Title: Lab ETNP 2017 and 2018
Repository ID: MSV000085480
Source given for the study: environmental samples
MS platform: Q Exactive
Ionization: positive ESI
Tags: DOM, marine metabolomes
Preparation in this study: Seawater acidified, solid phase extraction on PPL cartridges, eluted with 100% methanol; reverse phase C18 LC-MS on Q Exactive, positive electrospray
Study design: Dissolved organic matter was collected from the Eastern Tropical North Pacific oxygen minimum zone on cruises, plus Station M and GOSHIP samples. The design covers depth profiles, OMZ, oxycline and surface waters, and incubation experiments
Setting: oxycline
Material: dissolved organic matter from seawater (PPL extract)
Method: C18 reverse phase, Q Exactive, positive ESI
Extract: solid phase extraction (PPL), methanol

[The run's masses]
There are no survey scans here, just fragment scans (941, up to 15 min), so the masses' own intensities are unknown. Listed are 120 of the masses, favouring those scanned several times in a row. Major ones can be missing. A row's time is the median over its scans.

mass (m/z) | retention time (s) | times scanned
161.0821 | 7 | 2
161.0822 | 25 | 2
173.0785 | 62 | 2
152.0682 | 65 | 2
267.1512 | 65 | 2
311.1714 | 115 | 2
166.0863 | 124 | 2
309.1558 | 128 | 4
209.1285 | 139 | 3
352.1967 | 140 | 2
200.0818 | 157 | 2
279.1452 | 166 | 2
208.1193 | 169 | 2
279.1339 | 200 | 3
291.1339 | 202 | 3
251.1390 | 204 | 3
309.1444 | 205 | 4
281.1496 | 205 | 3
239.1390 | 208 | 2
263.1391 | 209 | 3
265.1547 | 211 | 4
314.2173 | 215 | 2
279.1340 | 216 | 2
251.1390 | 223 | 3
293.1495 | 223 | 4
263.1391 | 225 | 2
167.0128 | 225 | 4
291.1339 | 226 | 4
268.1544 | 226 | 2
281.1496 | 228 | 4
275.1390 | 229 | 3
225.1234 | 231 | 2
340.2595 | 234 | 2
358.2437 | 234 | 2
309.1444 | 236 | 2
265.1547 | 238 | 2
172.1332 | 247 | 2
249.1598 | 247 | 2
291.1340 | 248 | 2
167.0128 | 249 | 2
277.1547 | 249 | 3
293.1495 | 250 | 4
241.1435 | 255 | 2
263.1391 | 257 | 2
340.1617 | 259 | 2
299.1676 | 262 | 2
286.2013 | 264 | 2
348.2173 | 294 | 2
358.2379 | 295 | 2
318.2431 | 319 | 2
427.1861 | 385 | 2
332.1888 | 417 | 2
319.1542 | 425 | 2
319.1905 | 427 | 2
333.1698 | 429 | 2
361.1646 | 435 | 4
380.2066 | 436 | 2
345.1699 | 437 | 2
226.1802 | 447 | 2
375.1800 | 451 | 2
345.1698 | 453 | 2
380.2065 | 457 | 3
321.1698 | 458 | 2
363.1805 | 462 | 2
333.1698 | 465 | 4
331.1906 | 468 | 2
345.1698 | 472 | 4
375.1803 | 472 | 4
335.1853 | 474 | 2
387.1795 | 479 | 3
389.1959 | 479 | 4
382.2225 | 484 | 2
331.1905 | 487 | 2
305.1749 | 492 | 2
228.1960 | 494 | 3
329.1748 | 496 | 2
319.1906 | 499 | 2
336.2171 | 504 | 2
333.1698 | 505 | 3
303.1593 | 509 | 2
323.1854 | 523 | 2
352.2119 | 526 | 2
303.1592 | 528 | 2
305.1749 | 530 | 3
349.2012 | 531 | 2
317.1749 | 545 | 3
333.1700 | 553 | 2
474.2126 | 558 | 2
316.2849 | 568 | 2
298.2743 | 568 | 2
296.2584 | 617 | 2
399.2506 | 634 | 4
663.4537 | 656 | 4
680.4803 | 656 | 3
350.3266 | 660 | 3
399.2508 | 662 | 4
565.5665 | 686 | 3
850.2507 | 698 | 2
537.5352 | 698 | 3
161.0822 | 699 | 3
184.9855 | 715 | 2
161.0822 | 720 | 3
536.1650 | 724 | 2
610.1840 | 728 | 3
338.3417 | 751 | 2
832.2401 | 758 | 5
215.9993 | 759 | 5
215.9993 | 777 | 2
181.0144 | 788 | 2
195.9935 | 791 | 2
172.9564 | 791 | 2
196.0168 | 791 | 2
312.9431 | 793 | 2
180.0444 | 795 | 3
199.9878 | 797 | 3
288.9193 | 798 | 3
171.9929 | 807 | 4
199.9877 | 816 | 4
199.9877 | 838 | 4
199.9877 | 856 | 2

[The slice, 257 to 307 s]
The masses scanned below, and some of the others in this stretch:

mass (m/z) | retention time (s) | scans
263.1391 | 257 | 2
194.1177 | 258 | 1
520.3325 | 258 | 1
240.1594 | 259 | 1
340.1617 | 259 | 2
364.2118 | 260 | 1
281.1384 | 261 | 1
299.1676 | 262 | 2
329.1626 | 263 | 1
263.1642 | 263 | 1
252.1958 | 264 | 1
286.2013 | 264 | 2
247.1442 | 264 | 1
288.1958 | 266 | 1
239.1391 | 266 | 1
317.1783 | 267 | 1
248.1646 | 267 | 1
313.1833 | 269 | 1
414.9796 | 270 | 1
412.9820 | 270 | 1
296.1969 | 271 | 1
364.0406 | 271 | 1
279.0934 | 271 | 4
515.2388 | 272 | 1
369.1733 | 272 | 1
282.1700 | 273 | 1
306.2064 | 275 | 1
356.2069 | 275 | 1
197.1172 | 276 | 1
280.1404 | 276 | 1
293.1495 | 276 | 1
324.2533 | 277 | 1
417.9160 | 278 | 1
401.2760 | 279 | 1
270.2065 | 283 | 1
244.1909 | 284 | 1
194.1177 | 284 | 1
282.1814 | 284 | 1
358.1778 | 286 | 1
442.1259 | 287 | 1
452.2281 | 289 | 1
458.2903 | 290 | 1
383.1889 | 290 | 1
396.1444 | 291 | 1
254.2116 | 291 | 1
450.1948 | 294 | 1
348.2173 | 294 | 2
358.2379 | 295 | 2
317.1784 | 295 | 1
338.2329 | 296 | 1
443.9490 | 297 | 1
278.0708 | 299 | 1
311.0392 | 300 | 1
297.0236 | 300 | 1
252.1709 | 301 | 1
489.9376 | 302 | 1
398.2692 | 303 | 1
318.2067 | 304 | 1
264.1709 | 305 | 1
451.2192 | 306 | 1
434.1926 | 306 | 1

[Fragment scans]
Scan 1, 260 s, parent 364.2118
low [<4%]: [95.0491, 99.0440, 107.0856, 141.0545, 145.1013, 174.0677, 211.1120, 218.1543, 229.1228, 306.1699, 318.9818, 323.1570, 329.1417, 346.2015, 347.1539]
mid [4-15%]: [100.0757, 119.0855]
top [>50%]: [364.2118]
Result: Composition C20H30NO5+; not identified further. (p = 0.97).
Assigned peaks: 95.0491: C6H7O+ | 99.0440: C5H7O2+ | 100.0757: C5H10NO+ | 107.0856: C8H11+ | 119.0855: C9H11+ | 141.0545: C7H9O3+ | 145.1013: C11H13+ | 174.0677: C11H10O2+• | 218.1543: C14H20NO+ | 229.1228: C15H17O2+ | 306.1699: C17H24NO4+ | 346.2015: C20H28NO4+ | 364.2118: C20H30NO5+ precursor

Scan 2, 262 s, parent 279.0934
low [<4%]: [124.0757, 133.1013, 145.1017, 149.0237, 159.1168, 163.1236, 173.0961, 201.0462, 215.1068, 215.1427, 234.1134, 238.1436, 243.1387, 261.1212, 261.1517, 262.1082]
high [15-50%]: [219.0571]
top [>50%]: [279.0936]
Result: Ion formula probably C18H16OP+. A better scan would help confirm this.

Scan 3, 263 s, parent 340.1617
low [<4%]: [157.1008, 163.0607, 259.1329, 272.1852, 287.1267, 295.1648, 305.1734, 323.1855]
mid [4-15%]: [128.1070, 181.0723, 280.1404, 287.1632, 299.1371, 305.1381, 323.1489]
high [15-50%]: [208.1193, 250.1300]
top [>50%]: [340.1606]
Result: Neutral losses: C2H4O2 to 280.1404, C5H8O4 to 208.1193. Fragments with one fitting formula: 128.1070 C7H14NO+.

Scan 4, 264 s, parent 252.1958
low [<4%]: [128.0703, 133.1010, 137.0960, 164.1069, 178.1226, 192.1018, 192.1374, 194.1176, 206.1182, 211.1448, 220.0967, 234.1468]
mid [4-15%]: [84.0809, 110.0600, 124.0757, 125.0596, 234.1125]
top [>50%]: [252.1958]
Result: Ion formula probably C15H26NO2+. (p = 0.88).
Assigned peaks: 84.0809: C5H10N+ | 110.0600: C6H8NO+ | 124.0757: C7H10NO+ | 125.0596: C7H9O2+ | 128.0703: C6H10NO2+ | 133.1010: C10H13+ | 137.0960: C9H13O+ | 164.1069: C10H14NO+ | 178.1226: C11H16NO+ | 192.1374: C12H18NO+ | 194.1176: C11H16NO2+ | 252.1958: C15H26NO2+ precursor

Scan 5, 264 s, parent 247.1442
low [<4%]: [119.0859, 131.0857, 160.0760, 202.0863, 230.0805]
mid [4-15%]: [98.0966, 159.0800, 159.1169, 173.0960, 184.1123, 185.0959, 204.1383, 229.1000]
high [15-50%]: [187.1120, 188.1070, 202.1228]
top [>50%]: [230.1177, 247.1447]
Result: Composition C14H19N2O2+; not identified further. (p = 0.99).
Assigned peaks: 98.0966: C6H12N+ | 159.0800: C11H11O+ | 159.1169: C12H15+ | 173.0960: C12H13O+ | 184.1123: C13H14N+ | 185.0959: C13H13O+ | 187.1120: C13H15O+ | 188.1070: C12H14NO+ | 202.1228: C13H16NO+ | 204.1383: C13H18NO+ | 230.1177: C14H16NO2+ | 247.1447: C14H19N2O2+ precursor

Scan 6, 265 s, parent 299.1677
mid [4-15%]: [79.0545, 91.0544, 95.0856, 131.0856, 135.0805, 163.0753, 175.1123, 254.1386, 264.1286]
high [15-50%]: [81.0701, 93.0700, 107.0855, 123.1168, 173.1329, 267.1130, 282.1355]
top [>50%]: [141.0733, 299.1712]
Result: Fragments with one fitting formula: 135.0805 C9H11O+, 123.1168 C9H15+, 107.0855 C8H11+, 95.0856 C7H11+, 93.0700 C7H9+, 91.0544 C7H7+, 81.0701 C6H9+, 79.0545 C6H7+.

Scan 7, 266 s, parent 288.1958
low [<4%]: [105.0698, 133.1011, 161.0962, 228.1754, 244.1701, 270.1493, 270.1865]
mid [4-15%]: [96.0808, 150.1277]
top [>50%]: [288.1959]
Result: Composition C18H26NO2+; not identified further. (p = 0.99).
Assigned peaks: 96.0808: C6H10N+ | 105.0698: C8H9+ | 133.1011: C10H13+ | 150.1277: C10H16N+ | 161.0962: C11H13O+ | 228.1754: C16H22N+ | 244.1701: C16H22NO+ | 288.1959: C18H26NO2+ precursor

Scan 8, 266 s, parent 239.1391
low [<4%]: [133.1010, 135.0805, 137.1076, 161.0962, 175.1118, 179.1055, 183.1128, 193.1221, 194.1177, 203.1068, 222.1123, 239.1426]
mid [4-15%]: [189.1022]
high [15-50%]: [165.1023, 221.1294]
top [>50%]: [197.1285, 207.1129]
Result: C12H19N2O3+; most likely C12H18N2O3 as [M+H]+. No structure assigned. (p = 0.92).
Assigned peaks: 165.1023: C9H13N2O+ | 189.1022: C11H13N2O+ | 197.1285: C10H17N2O2+ | 207.1129: C11H15N2O2+ | 221.1294: C12H17N2O2+

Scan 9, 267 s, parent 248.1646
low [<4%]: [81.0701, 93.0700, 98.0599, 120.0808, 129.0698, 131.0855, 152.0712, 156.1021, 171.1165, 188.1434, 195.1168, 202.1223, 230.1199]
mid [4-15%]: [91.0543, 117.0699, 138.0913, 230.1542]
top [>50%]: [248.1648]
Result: C15H22NO2+; most likely C15H21NO2 as [M+H]+. No structure assigned. (p = 0.92).
Assigned peaks: 81.0701: C6H9+ | 91.0543: C7H7+ | 93.0700: C7H9+ | 98.0599: C5H8NO+ | 117.0699: C9H9+ | 120.0808: C8H10N+ | 129.0698: C10H9+ | 131.0855: C10H11+ | 138.0913: C8H12NO+ | 152.0712: C8H10NO2+ | 156.1021: C8H14NO2+ | 171.1165: C13H15+ | 188.1434: C13H18N+ | 195.1168: C15H15+ | 202.1223: C13H16NO+ | 230.1542: C15H20NO+ | 248.1648: C15H22NO2+ precursor

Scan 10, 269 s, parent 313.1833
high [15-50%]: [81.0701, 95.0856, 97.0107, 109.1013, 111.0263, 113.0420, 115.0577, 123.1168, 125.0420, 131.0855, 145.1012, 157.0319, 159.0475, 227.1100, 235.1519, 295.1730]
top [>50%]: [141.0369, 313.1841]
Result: Ion formula probably C17H29O3S+. (p = 0.85).
Assigned peaks: 81.0701: C6H9+ | 95.0856: C7H11+ | 97.0107: C5H5S+ | 109.1013: C8H13+ | 111.0263: C6H7S+ | 113.0420: C6H9S+ | 115.0577: C6H11S+ | 123.1168: C9H15+ | 125.0420: C7H9S+ | 131.0855: C10H11+ | 141.0369: C7H9OS+ | 145.1012: C11H13+ | 157.0319: C7H9O2S+ | 159.0475: C7H11O2S+ | 227.1100: C12H19O2S+ | 235.1519: C15H23S+ | 295.1730: C17H27O2S+ | 313.1841: C17H29O3S+ precursor

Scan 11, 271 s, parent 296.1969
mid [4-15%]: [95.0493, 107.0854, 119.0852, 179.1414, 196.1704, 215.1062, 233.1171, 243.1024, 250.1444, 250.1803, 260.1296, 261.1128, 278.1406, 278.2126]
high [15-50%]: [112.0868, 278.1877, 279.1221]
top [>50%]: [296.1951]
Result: Neutral losses: H2O to 278.1877. Fragments with one fitting formula: 119.0852 C9H11+, 112.0868 C5H10N3+, 107.0854 C8H11+, 95.0493 C6H7O+.

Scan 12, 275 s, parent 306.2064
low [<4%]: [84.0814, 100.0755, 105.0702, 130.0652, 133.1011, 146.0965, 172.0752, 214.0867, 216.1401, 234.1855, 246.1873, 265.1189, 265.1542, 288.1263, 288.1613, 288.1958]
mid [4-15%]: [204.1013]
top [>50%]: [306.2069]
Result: Composition C18H28NO3+; not identified further. (p = 0.96).
Assigned peaks: 84.0814: C5H10N+ | 100.0755: C5H10NO+ | 105.0702: C8H9+ | 130.0652: C9H8N+ | 133.1011: C10H13+ | 146.0965: C10H12N+ | 204.1013: C12H14NO2+ | 234.1855: C15H24NO+ | 288.1958: C18H26NO2+ | 306.2069: C18H28NO3+ precursor

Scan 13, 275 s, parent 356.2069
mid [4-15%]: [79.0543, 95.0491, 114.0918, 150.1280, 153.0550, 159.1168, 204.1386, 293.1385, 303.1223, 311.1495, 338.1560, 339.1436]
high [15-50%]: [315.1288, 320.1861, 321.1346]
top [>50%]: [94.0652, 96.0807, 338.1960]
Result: Composition C18H30NO6+; not identified further. (p = 0.99).
Assigned peaks: 79.0543: C6H7+ | 94.0652: C6H8N+ | 95.0491: C6H7O+ | 96.0807: C6H10N+ | 114.0918: C6H12NO+ | 150.1280: C10H16N+ | 153.0550: C8H9O3+ | 159.1168: C12H15+ | 204.1386: C13H18NO+ | 293.1385: C16H21O5+ | 311.1495: C16H23O6+ | 320.1861: C18H26NO4+ | 338.1960: C18H28NO5+

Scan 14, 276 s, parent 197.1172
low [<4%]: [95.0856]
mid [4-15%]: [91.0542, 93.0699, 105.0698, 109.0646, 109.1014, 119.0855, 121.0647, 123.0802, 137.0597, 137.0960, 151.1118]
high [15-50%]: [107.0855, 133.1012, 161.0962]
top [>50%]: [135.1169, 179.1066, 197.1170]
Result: Neutral formula C11H16O3 ([M+H]+); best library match Loliolide, SMILES CC1(C)CC(O)CC2(C)OC(=O)C=C12. No standard was run, so an isomer is possible.
Assigned peaks: 91.0542: C7H7+ | 93.0699: C7H9+ | 95.0856: C7H11+ | 105.0698: C8H9+ | 107.0855: C8H11+ | 109.0646: C7H9O+ | 109.1014: C8H13+ | 119.0855: C9H11+ | 121.0647: C8H9O+ | 123.0802: C8H11O+ | 133.1012: C10H13+ | 135.1169: C10H15+ | 137.0597: C8H9O2+ | 137.0960: C9H13O+ | 151.1118: C10H15O+ | 161.0962: C11H13O+ | 179.1066: C11H15O2+ | 197.1170: C11H17O3+ precursor

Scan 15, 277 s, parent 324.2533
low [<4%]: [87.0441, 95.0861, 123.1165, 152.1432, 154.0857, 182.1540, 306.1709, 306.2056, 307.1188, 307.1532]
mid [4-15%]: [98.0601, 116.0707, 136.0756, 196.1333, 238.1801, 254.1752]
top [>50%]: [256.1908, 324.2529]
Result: Ion formula probably C19H34NO3+. (p = 0.89).
Assigned peaks: 98.0601: C5H8NO+ | 116.0707: C5H10NO2+ | 136.0756: C8H10NO+ | 196.1333: C11H18NO2+ | 238.1801: C14H24NO2+ | 254.1752: C14H24NO3+ | 256.1908: C14H26NO3+ | 324.2529: C19H34NO3+ precursor

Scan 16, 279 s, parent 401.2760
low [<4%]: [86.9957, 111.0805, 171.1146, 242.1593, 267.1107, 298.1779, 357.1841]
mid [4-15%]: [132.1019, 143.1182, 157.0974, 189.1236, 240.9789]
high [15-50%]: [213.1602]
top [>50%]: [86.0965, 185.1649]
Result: C19H37N4O5+; most likely C19H36N4O5 as [M+H]+. No structure assigned. (p = 0.94).
Assigned peaks: 86.0965: C5H12N+ | 132.1019: C6H14NO2+ | 143.1182: C7H15N2O+ | 157.0974: C7H13N2O2+ | 185.1649: C10H21N2O+ | 189.1236: C8H17N2O3+ | 213.1602: C11H21N2O2+

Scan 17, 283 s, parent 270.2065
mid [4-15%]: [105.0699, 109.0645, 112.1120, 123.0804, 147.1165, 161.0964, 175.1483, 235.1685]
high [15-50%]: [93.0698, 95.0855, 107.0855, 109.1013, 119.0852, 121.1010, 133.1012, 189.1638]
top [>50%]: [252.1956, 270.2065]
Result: Composition C15H28NO3+; not identified further. (p = 1.00).
Assigned peaks: 93.0698: C7H9+ | 95.0855: C7H11+ | 105.0699: C8H9+ | 107.0855: C8H11+ | 109.0645: C7H9O+ | 109.1013: C8H13+ | 119.0852: C9H11+ | 121.1010: C9H13+ | 123.0804: C8H11O+ | 133.1012: C10H13+ | 147.1165: C11H15+ | 175.1483: C13H19+ | 189.1638: C14H21+ | 235.1685: C15H23O2+ | 252.1956: C15H26NO2+ | 270.2065: C15H28NO3+ precursor

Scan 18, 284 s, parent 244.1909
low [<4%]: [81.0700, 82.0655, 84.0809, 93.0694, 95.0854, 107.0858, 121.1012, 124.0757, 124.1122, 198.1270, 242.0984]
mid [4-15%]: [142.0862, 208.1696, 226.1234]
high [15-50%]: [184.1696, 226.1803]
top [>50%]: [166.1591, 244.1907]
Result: C13H26NO3+; most likely C13H25NO3 as [M+H]+. No structure assigned. (p = 0.96).
Assigned peaks: 124.1122: C8H14N+ | 142.0862: C7H12NO2+ | 166.1591: C11H20N+ | 184.1696: C11H22NO+ | 208.1696: C13H22NO+ | 226.1803: C13H24NO2+ | 244.1907: C13H26NO3+ precursor

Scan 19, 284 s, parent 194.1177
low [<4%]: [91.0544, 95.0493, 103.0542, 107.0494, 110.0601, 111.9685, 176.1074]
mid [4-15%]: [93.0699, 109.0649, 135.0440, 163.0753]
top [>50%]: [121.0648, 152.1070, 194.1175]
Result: C11H16NO2+; most likely C11H15NO2 as [M+H]+. No structure assigned. (p = 0.85).
Assigned peaks: 93.0699: C7H9+ | 109.0649: C7H9O+ | 121.0648: C8H9O+ | 135.0440: C8H7O2+ | 152.1070: C9H14NO+ | 163.0753: C10H11O2+ | 194.1175: C11H16NO2+ precursor

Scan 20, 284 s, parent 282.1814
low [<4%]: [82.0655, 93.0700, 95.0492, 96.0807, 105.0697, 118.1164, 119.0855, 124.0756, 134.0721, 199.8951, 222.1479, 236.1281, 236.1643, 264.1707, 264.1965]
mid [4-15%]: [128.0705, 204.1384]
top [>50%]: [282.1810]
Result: Ion formula probably C14H24N3O3+. Another ion of the same compound would help confirm this. (p = 0.87).
Assigned peaks: 82.0655: C5H8N+ | 93.0700: C7H9+ | 95.0492: C6H7O+ | 96.0807: C6H10N+ | 105.0697: C8H9+ | 119.0855: C9H11+ | 124.0756: C7H10NO+ | 128.0705: C6H10NO2+ | 134.0721: C7H8N3+ | 204.1384: C13H18NO+ | 236.1281: C13H18NO3+ | 264.1707: C14H22N3O2+ | 282.1810: C14H24N3O3+ precursor

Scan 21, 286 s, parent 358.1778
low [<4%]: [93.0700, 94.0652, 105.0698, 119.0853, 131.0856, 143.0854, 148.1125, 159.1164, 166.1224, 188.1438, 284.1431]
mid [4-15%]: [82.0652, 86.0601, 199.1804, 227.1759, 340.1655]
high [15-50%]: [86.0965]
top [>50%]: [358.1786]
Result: Ion formula probably C19H29KNO3+. Another ion of the same compound would help confirm this. (p = 0.50).
Assigned peaks: 82.0652: C5H8N+ | 86.0601: C4H8NO+ | 86.0965: C5H12N+ | 93.0700: C7H9+ | 94.0652: C6H8N+ | 105.0698: C8H9+ | 119.0853: C9H11+ | 131.0856: C10H11+ | 143.0854: C11H11+ | 148.1125: C10H14N+ | 159.1164: C12H15+ | 166.1224: C10H16NO+ | 188.1438: C13H18N+ | 358.1786: C19H29KNO3+ precursor

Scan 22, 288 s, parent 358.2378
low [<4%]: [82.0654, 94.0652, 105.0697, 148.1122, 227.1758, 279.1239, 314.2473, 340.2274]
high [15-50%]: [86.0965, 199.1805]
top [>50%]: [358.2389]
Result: Fragments with one fitting formula: 148.1122 C10H14N+, 86.0965 C5H12N+.

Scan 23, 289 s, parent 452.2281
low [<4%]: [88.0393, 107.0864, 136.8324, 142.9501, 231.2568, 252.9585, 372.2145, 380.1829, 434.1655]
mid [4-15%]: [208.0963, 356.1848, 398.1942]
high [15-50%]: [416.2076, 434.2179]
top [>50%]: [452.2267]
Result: Formula only (level 4): C23H33NO8, [M+H]+.
Assigned peaks: 88.0393: C3H6NO2+ | 107.0864: C8H11+ | 208.0963: C11H14NO3+ | 356.1848: C21H26NO4+ | 372.2145: C19H32O7+• | 380.1829: C20H28O7+• | 398.1942: C20H30O8+• | 416.2076: C23H30NO6+ | 434.2179: C23H32NO7+ | 452.2267: C23H34NO8+ precursor

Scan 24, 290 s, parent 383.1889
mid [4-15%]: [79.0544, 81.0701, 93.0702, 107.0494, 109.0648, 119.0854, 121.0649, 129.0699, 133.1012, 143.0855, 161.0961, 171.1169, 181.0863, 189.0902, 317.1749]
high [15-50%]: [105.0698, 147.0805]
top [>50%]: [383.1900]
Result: Ion formula probably C20H31O5S+. (p = 0.54).
Assigned peaks: 79.0544: C6H7+ | 81.0701: C6H9+ | 93.0702: C7H9+ | 105.0698: C8H9+ | 107.0494: C7H7O+ | 109.0648: C7H9O+ | 119.0854: C9H11+ | 121.0649: C8H9O+ | 129.0699: C10H9+ | 133.1012: C10H13+ | 143.0855: C11H11+ | 147.0805: C10H11O+ | 161.0961: C11H13O+ | 171.1169: C13H15+ | 181.0863: C10H13O3+ | 189.0902: C12H13O2+ | 317.1749: C19H25O4+ | 383.1900: C20H31O5S+ precursor

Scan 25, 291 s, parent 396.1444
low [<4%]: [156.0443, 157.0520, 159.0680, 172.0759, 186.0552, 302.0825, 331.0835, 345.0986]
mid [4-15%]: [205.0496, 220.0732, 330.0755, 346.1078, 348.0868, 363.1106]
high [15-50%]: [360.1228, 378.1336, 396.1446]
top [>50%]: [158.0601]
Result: C22H22NO6+; most likely C22H21NO6 as [M+H]+. No structure assigned. (p = 0.89).
Assigned peaks: 158.0601: C10H8NO+ | 205.0496: C11H9O4+ | 220.0732: C12H12O4+• | 330.0755: C20H12NO4+ | 346.1078: C21H16NO4+ | 348.0868: C20H14NO5+ | 360.1228: C22H18NO4+ | 378.1336: C22H20NO5+ | 396.1446: C22H22NO6+ precursor

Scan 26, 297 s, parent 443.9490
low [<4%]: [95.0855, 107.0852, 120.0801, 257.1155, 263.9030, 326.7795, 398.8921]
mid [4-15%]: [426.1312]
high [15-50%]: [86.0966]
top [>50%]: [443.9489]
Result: Neutral losses: C2H7N to 398.8921. Fragments with one fitting formula: 107.0852 C8H11+, 95.0855 C7H11+, 86.0966 C5H12N+.

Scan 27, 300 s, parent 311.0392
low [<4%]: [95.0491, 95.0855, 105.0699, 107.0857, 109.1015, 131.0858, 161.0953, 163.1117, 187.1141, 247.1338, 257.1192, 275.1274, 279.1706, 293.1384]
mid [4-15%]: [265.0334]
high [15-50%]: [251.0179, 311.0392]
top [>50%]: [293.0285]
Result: Level 4: C13H15BrN2O2 | [M+H]+.
Assigned peaks: 251.0179: C11H12BrN2+ | 265.0334: C12H14BrN2+ | 293.0285: C13H14BrN2O+ | 311.0392: C13H16BrN2O2+ precursor

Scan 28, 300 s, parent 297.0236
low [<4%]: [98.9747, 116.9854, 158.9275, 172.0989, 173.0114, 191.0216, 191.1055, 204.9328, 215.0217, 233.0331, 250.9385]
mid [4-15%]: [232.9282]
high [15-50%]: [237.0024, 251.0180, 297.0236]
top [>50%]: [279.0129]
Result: C12H14BrN2O2+; most likely C12H13BrN2O2 as [M+H]+. No structure assigned. (p = 0.97).
Assigned peaks: 237.0024: C10H10BrN2+ | 251.0180: C11H12BrN2+ | 279.0129: C12H12BrN2O+ | 297.0236: C12H14BrN2O2+ precursor

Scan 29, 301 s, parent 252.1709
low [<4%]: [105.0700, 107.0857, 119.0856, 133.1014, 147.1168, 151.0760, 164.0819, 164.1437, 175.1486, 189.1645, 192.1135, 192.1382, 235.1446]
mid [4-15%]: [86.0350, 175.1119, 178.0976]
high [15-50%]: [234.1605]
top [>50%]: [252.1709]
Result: C13H22N3O2+; most likely C13H21N3O2 as [M+H]+. No structure assigned. (p = 0.98).
Assigned peaks: 105.0700: C8H9+ | 107.0857: C8H11+ | 119.0856: C9H11+ | 133.1014: C10H13+ | 147.1168: C11H15+ | 164.0819: C8H10N3O+ | 164.1437: C11H18N+ | 175.1119: C12H15O+ | 178.0976: C9H12N3O+ | 192.1135: C10H14N3O+ | 192.1382: C12H18NO+ | 234.1605: C13H20N3O+ | 235.1446: C13H19N2O2+ | 252.1709: C13H22N3O2+ precursor

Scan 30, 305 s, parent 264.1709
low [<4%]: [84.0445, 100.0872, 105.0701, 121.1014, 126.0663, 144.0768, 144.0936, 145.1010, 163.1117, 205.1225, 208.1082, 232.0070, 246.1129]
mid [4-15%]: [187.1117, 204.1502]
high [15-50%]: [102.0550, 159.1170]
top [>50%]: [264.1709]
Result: Composition C14H22N3O2+; not identified further. Another ion of the same compound would help confirm this. (p = 0.92).
Assigned peaks: 84.0445: C4H6NO+ | 100.0872: C4H10N3+ | 102.0550: C4H8NO2+ | 105.0701: C8H9+ | 121.1014: C9H13+ | 126.0663: C5H8N3O+ | 144.0768: C5H10N3O2+ | 145.1010: C11H13+ | 159.1170: C12H15+ | 163.1117: C11H15O+ | 187.1117: C13H15O+ | 204.1502: C12H18N3+ | 205.1225: C13H17O2+ | 208.1082: C10H14N3O2+ | 264.1709: C14H22N3O2+ precursor

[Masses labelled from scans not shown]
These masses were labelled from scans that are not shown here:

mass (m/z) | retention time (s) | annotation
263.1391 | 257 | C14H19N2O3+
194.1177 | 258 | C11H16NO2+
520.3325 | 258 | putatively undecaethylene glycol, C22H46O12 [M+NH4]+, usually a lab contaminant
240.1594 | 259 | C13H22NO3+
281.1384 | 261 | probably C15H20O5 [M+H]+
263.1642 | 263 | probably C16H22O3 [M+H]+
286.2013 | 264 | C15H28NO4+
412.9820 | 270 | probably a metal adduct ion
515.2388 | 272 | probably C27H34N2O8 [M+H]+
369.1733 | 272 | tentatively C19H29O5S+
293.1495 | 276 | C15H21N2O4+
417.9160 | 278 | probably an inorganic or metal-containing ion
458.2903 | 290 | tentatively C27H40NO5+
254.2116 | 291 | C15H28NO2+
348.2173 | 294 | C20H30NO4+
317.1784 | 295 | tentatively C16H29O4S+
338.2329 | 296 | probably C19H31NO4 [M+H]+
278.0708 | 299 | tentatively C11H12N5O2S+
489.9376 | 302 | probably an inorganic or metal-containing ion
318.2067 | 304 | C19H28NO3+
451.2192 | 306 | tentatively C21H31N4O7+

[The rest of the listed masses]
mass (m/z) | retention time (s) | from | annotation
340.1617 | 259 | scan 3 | unknown
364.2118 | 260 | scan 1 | C20H30NO5+
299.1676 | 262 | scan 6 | unknown
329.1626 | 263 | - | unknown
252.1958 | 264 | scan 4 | tentatively C15H26NO2+
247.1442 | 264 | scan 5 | C14H19N2O2+
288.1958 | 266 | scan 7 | C18H26NO2+
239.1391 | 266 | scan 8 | probably C12H18N2O3 [M+H]+
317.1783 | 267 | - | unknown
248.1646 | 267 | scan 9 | probably C15H21NO2 [M+H]+
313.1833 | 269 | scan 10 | tentatively C17H29O3S+
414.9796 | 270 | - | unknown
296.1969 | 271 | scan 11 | unknown
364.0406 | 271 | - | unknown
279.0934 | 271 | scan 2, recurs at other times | tentatively C18H16OP+ (perhaps background, or a peak's tail)
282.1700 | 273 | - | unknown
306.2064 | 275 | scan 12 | C18H28NO3+
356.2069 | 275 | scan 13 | C18H30NO6+
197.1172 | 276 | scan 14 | putatively Loliolide, C11H16O3 [M+H]+
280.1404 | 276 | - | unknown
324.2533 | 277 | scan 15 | tentatively C19H34NO3+
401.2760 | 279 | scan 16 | probably C19H36N4O5 [M+H]+
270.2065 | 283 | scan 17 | C15H28NO3+
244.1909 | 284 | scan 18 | probably C13H25NO3 [M+H]+
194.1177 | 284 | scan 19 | probably C11H15NO2 [M+H]+
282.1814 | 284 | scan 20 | tentatively C14H24N3O3+
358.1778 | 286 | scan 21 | tentatively C19H29KNO3+
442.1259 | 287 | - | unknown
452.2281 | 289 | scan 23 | probably C23H33NO8 [M+H]+
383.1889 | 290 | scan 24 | tentatively C20H31O5S+
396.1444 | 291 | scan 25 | probably C22H21NO6 [M+H]+
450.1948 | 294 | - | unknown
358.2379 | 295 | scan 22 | unknown
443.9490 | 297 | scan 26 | unknown
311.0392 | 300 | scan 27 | probably C13H15BrN2O2 [M+H]+
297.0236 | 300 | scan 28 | probably C12H13BrN2O2 [M+H]+
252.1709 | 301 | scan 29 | probably C13H21N3O2 [M+H]+
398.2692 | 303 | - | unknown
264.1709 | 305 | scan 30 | probably C14H22N3O2+
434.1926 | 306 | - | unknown